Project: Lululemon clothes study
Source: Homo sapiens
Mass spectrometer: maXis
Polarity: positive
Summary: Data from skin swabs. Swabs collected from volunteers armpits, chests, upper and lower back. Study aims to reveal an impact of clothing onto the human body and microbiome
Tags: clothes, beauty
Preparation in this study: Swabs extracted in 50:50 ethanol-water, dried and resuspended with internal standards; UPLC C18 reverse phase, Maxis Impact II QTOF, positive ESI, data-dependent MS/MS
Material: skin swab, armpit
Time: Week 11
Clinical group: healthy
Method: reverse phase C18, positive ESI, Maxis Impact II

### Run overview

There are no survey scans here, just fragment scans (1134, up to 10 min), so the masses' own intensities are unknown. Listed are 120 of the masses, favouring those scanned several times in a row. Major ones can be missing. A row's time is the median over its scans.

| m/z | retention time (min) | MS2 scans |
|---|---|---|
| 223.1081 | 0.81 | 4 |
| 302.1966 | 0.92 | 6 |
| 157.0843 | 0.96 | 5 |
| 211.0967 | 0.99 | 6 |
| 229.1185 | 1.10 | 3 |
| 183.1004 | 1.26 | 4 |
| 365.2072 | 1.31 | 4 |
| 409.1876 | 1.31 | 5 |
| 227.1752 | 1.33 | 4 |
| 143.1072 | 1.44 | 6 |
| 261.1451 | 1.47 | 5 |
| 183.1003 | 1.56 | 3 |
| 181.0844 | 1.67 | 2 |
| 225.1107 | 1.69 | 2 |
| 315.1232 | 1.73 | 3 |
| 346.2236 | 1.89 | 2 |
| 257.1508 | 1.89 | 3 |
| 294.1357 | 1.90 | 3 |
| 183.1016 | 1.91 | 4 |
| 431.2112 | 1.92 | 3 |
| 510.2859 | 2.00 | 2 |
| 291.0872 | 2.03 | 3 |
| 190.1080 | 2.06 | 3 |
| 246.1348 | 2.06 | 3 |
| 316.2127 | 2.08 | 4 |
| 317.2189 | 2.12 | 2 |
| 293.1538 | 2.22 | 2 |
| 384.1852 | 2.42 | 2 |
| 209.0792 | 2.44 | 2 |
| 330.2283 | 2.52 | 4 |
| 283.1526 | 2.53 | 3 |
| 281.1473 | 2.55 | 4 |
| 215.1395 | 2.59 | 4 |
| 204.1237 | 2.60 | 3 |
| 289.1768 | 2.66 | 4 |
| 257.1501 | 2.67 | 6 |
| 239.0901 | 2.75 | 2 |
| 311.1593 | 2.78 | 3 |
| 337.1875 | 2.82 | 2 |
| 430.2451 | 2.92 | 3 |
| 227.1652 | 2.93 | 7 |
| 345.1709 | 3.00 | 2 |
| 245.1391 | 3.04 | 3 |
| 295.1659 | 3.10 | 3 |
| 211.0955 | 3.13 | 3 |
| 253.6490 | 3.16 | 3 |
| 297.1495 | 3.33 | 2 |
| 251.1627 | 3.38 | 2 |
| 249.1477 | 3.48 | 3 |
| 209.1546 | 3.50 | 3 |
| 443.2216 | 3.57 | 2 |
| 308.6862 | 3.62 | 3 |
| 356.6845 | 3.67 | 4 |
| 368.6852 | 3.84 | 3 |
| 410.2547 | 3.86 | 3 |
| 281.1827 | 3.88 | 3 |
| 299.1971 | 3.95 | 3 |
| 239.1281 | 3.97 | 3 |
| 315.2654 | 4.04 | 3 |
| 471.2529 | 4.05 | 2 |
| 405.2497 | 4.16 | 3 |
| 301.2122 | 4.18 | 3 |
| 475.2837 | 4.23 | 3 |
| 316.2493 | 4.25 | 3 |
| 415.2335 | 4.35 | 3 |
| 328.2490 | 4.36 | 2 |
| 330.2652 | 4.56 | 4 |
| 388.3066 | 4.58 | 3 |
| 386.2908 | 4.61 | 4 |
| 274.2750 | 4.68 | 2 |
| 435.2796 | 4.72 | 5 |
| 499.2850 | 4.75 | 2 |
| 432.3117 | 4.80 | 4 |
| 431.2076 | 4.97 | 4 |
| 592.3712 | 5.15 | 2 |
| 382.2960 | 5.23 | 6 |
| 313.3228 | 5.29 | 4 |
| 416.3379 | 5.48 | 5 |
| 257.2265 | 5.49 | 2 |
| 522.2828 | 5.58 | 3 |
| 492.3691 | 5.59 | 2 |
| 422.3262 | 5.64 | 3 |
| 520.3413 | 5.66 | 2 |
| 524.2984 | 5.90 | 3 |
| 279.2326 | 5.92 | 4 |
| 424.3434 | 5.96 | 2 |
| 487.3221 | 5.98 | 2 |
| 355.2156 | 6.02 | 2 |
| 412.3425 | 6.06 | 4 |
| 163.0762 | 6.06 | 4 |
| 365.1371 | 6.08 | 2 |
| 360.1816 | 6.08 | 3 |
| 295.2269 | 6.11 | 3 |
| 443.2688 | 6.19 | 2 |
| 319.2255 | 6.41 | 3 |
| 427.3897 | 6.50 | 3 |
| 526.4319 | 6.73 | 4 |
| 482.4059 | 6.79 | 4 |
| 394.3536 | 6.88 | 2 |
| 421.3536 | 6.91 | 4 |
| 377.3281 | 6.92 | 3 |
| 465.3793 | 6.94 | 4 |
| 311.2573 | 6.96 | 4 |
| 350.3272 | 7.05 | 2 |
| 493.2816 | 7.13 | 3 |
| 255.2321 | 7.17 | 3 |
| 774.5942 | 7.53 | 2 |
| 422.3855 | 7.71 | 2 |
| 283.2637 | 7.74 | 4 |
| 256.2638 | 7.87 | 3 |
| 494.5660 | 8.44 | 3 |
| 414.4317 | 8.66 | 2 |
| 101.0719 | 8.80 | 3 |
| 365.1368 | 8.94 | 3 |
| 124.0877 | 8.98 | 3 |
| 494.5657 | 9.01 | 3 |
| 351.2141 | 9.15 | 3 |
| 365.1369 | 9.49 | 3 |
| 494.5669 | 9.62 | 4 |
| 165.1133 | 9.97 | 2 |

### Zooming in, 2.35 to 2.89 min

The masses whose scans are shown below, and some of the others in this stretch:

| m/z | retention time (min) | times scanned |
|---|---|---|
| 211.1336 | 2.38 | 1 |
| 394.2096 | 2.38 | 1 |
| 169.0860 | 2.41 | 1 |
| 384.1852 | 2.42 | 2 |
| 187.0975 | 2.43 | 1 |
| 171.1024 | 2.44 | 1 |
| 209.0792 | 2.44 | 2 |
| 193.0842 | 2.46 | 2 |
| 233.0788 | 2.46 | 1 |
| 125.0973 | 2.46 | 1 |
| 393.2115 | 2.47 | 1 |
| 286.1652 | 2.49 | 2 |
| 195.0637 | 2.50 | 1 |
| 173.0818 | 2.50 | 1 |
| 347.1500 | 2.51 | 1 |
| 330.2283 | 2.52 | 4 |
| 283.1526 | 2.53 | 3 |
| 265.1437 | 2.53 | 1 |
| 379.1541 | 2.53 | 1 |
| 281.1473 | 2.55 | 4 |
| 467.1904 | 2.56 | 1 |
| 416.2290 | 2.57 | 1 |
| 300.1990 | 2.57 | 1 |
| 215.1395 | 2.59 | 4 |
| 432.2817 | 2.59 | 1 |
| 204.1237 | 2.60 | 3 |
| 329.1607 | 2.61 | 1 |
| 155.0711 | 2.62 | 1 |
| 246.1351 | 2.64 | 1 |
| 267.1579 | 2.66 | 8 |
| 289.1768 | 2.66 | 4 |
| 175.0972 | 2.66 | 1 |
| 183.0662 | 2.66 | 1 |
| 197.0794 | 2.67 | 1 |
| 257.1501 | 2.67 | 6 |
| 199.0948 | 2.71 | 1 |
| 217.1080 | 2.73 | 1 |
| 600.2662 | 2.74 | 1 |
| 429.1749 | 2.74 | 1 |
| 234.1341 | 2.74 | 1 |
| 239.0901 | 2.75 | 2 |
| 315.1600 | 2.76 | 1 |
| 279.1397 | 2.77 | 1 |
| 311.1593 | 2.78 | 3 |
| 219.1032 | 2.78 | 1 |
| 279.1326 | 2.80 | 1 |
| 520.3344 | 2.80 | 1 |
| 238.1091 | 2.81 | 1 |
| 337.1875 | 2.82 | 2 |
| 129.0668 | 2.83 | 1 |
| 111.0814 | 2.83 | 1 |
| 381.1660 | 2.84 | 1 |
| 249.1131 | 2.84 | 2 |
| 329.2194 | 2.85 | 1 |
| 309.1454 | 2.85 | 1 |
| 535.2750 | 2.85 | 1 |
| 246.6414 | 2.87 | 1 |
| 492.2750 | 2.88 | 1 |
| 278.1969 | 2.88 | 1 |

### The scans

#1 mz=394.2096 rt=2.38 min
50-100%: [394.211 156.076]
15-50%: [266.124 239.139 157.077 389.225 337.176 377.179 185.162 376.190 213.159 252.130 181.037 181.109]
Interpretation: Unknown.

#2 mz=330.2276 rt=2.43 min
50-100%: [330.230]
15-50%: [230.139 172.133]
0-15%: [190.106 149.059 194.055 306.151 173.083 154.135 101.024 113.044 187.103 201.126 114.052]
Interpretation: Best ion formula, uncertain: C17H32NO5+. A better scan would help confirm this. Estimated probability 0.69.
Annotated peaks: 330.230 C17H32NO5+ (precursor); 230.139 C11H20NO4+; 201.126 C14H17O+; 190.106 C8H16NO4+; 172.133 C9H18NO2+; 149.059 C9H9O2+; 101.024 C4H5O3+

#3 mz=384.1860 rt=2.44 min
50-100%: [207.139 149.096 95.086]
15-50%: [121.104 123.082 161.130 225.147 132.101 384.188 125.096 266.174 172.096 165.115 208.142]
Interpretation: Fragments with one fitting formula: 123.082 C8H11O+.

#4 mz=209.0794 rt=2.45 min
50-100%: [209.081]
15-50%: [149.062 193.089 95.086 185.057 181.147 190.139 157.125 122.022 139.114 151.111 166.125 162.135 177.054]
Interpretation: Best ion formula, uncertain: C9H14NaO4+. A better scan would help confirm this. Some main peaks are unassigned, so the spectrum may be mixed.

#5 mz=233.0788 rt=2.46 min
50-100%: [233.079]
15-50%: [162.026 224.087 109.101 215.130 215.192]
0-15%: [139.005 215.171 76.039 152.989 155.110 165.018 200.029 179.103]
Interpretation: Mass differences fit C5H8 to 165.018. Fragments with one fitting formula: 76.039 C2H6NO2+.

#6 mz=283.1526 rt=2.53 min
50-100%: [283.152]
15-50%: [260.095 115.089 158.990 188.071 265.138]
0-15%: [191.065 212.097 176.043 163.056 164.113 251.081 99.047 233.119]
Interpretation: Best ion formula, uncertain: C15H23O5+. A better scan would help confirm this. Some main peaks are unassigned, so the spectrum may be mixed.

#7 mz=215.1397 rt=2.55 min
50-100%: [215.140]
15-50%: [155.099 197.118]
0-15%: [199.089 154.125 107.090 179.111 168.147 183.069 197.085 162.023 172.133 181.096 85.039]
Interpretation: Ion formula C10H19N2O3+; adduct and structure open. A better scan would help confirm this.

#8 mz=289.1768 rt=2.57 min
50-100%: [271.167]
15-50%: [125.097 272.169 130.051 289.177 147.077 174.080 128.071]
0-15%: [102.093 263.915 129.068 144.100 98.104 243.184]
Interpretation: C13H25N2O5+; most likely C13H24N2O5 as [M+H]+. No structure assigned. Estimated probability 0.81. Likely class: Carboxylic acids and derivatives. A better scan would help confirm this.
Ranked candidates for C13H24N2O5 [M+H]+: 14% 5-amino-2-(3-hydroxyoctanoylamino)-5-oxopentanoic acid, CCCCCC(O)CC(=O)NC(CCC(N)=O)C(=O)O (in silico); 5% CCCCC(C)(O)CC(=O)NC(CCC(N)=O)C(=O)O; 81% not listed
Annotated peaks: 289.177 C13H25N2O5+ (precursor); 271.167 C13H23N2O4+; 147.077 C5H11N2O3+; 130.051 C5H8NO3+; 129.068 C10H9+; 128.071 C6H10NO2+; 125.097 C8H13O+; 102.093 C5H12NO+

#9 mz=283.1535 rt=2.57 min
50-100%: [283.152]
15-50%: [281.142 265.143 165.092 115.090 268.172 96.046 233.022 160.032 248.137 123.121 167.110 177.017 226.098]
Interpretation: Best ion formula, uncertain: C15H23O5+. A better scan would help confirm this. Some main peaks are unassigned, so the spectrum may be mixed.

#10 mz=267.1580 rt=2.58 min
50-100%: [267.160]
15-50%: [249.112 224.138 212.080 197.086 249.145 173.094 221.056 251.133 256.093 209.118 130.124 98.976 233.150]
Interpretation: Best ion formula, uncertain: C15H23O4+. A better scan would help confirm this. Some main peaks are unassigned, so the spectrum may be mixed.

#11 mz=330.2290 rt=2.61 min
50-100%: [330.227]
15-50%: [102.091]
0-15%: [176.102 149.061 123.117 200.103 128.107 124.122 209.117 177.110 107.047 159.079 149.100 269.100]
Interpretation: C17H32NO5+; most likely C17H31NO5 as [M+H]+. No structure assigned. A better scan would help confirm this. Estimated probability 0.79.
Ranked candidates for C17H31NO5 [M+H]+: 16% CCOC(=O)CCC(=O)OC1CC(C)(C)N(CCO)C(C)(C)C1 (in silico); 3% CCOC(=O)CCC(=O)OC(C)N1C(C)(C)CC(O)CC1(C)C; 81% not listed
Annotated peaks: 330.227 C17H32NO5+ (precursor); 159.079 C11H11O+; 149.061 C9H9O2+; 128.107 C7H14NO+; 123.117 C9H15+; 102.091 C5H12NO+

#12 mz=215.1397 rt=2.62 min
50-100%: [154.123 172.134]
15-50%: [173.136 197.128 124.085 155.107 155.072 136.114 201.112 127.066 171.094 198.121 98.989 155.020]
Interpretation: C10H19N2O3+; most likely C10H18N2O3 as [M+H]+. No structure assigned. A better scan would help confirm this. Estimated probability 0.93.
Ranked candidates for C10H18N2O3 [M+H]+: 35% Dethiobiotin, CC1NC(=O)NC1CCCCCC(=O)O; 14% 2-[1-[(carbamoylamino)methyl]cyclohexyl]acetic acid, NC(=O)NCC1(CC(=O)O)CCCCC1; 51% not listed
Annotated peaks: 197.128 C10H17N2O2+; 172.134 C9H18NO2+; 155.107 C9H15O2+; 155.072 C8H11O3+; 154.123 C9H16NO+; 136.114 C9H14N+

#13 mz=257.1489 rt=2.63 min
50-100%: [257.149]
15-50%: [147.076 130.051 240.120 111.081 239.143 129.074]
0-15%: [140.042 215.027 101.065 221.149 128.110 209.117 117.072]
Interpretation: Best ion formula, uncertain: C12H21N2O4+.

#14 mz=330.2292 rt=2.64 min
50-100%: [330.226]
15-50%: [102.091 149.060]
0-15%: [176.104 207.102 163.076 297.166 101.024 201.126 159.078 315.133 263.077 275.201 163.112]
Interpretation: Best ion formula, uncertain: C17H32NO5+. A better scan would help confirm this.

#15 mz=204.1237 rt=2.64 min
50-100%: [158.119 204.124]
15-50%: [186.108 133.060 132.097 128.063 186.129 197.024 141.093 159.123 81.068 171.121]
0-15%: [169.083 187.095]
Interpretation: Best ion formula, uncertain: C9H18NO4+.

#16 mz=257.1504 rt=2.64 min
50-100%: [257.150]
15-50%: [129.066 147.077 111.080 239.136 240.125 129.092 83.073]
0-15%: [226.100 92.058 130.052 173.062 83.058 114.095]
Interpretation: Best ion formula, uncertain: C12H21N2O4+. Estimated probability 0.60. Likely class: Carboxylic acids and derivatives.
Ranked candidates for C12H20N2O4 [M+H]+: 6% 5-amino-2-(3-methylidenehexanoylamino)-5-oxopentanoic acid, C=C(CCC)CC(=O)NC(CCC(N)=O)C(=O)O; 3% 5-amino-2-(hept-2-enoylamino)-5-oxopentanoic acid, CCCCC=CC(=O)NC(CCC(N)=O)C(=O)O (in silico); 3% N(2)-[(2E)-3-methylhex-2-enoyl]-glutamine, CCCC(C)=CC(=O)NC(CCC(N)=O)C(=O)O; 88% not listed
Annotated peaks: 257.150 C12H21N2O4+ (precursor); 240.125 C12H18NO4+; 239.136 C12H19N2O3+; 147.077 C5H11N2O3+; 129.092 C7H13O2+; 129.066 C5H9N2O2+; 111.080 C7H11O+

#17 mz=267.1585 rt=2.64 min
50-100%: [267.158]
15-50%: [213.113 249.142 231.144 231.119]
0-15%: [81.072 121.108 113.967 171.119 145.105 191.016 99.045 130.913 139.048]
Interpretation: Best ion formula, uncertain: C15H23O4+. Some main peaks are unassigned, so the spectrum may be mixed.

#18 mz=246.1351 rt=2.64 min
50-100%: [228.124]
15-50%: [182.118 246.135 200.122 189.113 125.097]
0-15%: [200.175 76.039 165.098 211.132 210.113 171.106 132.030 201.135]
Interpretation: Best ion formula, uncertain: C11H20NO5+. Estimated probability 0.58.
Annotated peaks: 246.135 C11H20NO5+ (precursor); 228.124 C11H18NO4+; 210.113 C11H16NO3+; 189.113 C9H17O4+; 182.118 C10H16NO2+; 132.030 C4H6NO4+; 125.097 C8H13O+; 76.039 C2H6NO2+

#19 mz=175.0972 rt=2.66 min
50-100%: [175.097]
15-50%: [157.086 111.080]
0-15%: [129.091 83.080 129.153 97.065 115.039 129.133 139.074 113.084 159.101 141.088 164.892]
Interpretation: C8H15O4+; most likely C8H14O4 as [M+H]+. No structure assigned. Estimated probability 0.73.
Annotated peaks: 175.097 C8H15O4+ (precursor); 157.086 C8H13O3+; 139.074 C8H11O2+; 129.091 C7H13O2+; 115.039 C5H7O3+; 111.080 C7H11O+; 97.065 C6H9O+

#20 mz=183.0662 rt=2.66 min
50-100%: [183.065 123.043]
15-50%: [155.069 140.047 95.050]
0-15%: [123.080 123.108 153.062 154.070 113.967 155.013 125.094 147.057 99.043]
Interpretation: [M+H]+ of C9H10O4; a weak lead is Syringaldehyde, COc1cc(C=O)cc(OC)c1O or something close to it. Estimated probability 0.63.
Ranked candidates for C9H10O4 [M+H]+: 43% Syringaldehyde, COc1cc(C=O)cc(OC)c1O; 8% 6-methoxy-3,5-dimethyl-4-oxopyran-2-carbaldehyde, COc1oc(C=O)c(C)c(=O)c1C; 6% 2,5-dihydroxy-4-methoxy-3-methylbenzaldehyde, COc1c(O)cc(C=O)c(O)c1C; 43% not listed
Annotated peaks: 183.065 C9H11O4+ (precursor); 155.069 C8H11O3+; 123.043 C7H7O2+; 99.043 C5H7O2+; 95.050 C6H7O+

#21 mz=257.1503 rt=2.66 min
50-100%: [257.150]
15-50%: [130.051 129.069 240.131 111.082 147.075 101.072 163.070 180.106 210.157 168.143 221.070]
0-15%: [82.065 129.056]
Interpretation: C12H21N2O4+; most likely C12H20N2O4 as [M+H]+. No structure assigned. Estimated probability 0.85. Likely class: Carboxylic acids and derivatives. A better scan would help confirm this.
Ranked candidates for C12H20N2O4 [M+H]+: 12% N(2)-[(2E)-3-methylhex-2-enoyl]-glutamine, CCCC(C)=CC(=O)NC(CCC(N)=O)C(=O)O; 10% 5-amino-2-(hept-2-enoylamino)-5-oxopentanoic acid, CCCCC=CC(=O)NC(CCC(N)=O)C(=O)O (in silico); 78% not listed
Annotated peaks: 257.150 C12H21N2O4+ (precursor); 163.070 C5H11N2O4+; 147.075 C5H11N2O3+; 130.051 C5H8NO3+; 129.069 C10H9+; 129.056 C6H9O3+; 111.082 C7H11O+; 101.072 C4H9N2O+; 82.065 C5H8N+

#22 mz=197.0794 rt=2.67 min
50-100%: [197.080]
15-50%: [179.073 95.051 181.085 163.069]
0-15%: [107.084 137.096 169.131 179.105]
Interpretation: Appears at about the same time as scan 19, and together they fit one molecule, C8H14O4, as [M+H]+ there and [M+Na]+ here. That would make the ion C8H14NaO4+.

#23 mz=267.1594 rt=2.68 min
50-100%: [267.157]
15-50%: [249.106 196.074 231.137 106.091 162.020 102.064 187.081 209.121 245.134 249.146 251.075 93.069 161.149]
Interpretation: Best ion formula, uncertain: C15H23O4+. Some main peaks are unassigned, so the spectrum may be mixed.

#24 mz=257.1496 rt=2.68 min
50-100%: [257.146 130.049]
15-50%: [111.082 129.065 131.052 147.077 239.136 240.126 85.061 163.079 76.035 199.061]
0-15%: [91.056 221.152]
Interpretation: Unknown.

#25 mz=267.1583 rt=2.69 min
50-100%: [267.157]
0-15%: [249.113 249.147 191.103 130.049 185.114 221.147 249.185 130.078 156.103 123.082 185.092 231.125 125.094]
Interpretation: Best ion formula, uncertain: C15H23O4+. A better scan would help confirm this.

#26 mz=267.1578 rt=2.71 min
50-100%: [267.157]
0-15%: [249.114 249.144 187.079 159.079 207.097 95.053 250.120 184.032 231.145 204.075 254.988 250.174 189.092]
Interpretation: Best ion formula, uncertain: C15H23O4+. A better scan would help confirm this.

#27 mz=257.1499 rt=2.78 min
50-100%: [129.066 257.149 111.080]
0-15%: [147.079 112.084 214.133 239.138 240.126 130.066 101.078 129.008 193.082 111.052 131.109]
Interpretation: Best ion formula, uncertain: C12H21N2O4+. Estimated probability 0.60.
Annotated peaks: 257.149 C12H21N2O4+ (precursor); 240.126 C12H18NO4+; 239.138 C12H19N2O3+; 147.079 C10H11O+; 130.066 C9H8N+; 129.066 C5H9N2O2+; 111.080 C7H11O+

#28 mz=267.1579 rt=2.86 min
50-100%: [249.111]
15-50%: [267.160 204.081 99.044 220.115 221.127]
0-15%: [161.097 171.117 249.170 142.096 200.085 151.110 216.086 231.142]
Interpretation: Best ion formula, uncertain: C15H23O4+. A better scan would help confirm this. Some main peaks are unassigned, so the spectrum may be mixed.

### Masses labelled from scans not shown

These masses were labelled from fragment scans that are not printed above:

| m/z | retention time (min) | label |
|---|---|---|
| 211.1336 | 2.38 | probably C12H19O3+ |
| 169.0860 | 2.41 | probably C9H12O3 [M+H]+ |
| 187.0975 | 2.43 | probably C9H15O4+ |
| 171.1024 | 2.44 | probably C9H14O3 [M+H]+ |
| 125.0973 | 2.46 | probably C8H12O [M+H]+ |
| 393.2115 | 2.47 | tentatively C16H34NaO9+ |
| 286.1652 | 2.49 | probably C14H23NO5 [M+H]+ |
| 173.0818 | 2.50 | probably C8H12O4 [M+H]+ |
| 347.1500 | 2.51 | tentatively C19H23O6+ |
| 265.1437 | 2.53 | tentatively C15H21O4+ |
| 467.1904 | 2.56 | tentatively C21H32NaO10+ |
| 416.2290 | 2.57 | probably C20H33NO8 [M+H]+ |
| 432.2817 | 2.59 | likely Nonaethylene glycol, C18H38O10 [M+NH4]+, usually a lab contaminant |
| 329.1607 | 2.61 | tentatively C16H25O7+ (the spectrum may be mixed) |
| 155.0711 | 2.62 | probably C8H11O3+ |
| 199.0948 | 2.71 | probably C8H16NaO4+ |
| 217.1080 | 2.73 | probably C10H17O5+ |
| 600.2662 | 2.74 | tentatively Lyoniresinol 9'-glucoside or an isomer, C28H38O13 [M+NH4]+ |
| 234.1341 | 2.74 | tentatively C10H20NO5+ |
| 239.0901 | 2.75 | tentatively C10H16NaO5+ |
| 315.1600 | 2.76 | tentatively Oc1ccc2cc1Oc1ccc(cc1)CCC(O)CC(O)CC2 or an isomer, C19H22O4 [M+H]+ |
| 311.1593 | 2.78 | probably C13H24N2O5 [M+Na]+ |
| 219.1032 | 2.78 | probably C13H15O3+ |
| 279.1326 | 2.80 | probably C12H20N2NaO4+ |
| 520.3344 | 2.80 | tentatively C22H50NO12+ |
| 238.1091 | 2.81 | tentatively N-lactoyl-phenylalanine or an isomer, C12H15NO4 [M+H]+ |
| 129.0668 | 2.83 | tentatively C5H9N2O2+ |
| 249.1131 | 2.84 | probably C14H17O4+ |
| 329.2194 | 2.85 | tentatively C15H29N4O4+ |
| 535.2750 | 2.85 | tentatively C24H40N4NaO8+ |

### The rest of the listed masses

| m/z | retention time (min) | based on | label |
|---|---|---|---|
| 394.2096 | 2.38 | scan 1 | not assigned |
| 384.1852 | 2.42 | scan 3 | not assigned |
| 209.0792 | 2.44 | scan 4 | tentatively C9H14NaO4+ (the spectrum may be mixed) |
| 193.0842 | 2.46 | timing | probably [M+Na]+ of the molecule that gives 171.1024 (C9H14O3) |
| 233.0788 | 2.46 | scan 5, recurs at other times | not assigned (perhaps background, or a peak's tail) |
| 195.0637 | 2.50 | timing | probably [M+Na]+ of the molecule that gives 173.0818 (C8H12O4) |
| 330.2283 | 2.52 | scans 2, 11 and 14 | probably C17H31NO5 [M+H]+ |
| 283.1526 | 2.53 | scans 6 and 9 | tentatively C15H23O5+ (the spectrum may be mixed) |
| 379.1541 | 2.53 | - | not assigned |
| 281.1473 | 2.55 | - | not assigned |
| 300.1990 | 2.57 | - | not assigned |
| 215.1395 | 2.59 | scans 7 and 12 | probably C10H18N2O3 [M+H]+ |
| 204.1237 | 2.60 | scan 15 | tentatively C9H18NO4+ |
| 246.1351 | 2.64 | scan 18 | tentatively C11H20NO5+ |
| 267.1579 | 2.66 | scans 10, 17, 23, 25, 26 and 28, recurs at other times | tentatively C15H23O4+ (the spectrum may be mixed) (perhaps background, or a peak's tail) |
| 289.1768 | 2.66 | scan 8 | probably C13H24N2O5 [M+H]+ |
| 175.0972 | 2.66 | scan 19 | probably C8H14O4 [M+H]+ |
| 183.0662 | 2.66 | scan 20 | tentatively Syringaldehyde or an isomer, C9H10O4 [M+H]+ |
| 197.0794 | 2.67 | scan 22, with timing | probably [M+Na]+ of the molecule that gives 175.0972 (C8H14O4) |
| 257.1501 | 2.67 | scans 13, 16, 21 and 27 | probably C12H20N2O4 [M+H]+ |
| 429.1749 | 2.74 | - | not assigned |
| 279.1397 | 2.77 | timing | probably [M+H-2H2O]+ of the molecule that gives 315.1600 (tentatively Oc1ccc2cc1Oc1ccc(cc1)CCC(O)CC(O)CC2 or an isomer) |
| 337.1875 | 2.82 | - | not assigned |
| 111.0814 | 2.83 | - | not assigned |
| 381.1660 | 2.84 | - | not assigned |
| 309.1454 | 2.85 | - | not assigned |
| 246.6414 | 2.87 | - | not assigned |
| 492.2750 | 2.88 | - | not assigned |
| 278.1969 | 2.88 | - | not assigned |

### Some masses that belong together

- At 2.44 min, 2 masses probably come from one molecule, C9H14O3: 171.1024 [M+H]+ and 193.0842 [M+Na]+.
- At 2.50 min, 2 masses probably come from one molecule, C8H12O4: 173.0818 [M+H]+ and 195.0637 [M+Na]+.
- At 2.66 min, 2 masses probably come from one molecule, C8H14O4: 175.0972 [M+H]+ and 197.0794 [M+Na]+.
- At 2.76 min, 2 masses probably come from one molecule, tentatively Oc1ccc2cc1Oc1ccc(cc1)CCC(O)CC(O)CC2 or an isomer (C19H22O4): 315.1600 [M+H]+ and 279.1397 [M+H-2H2O]+.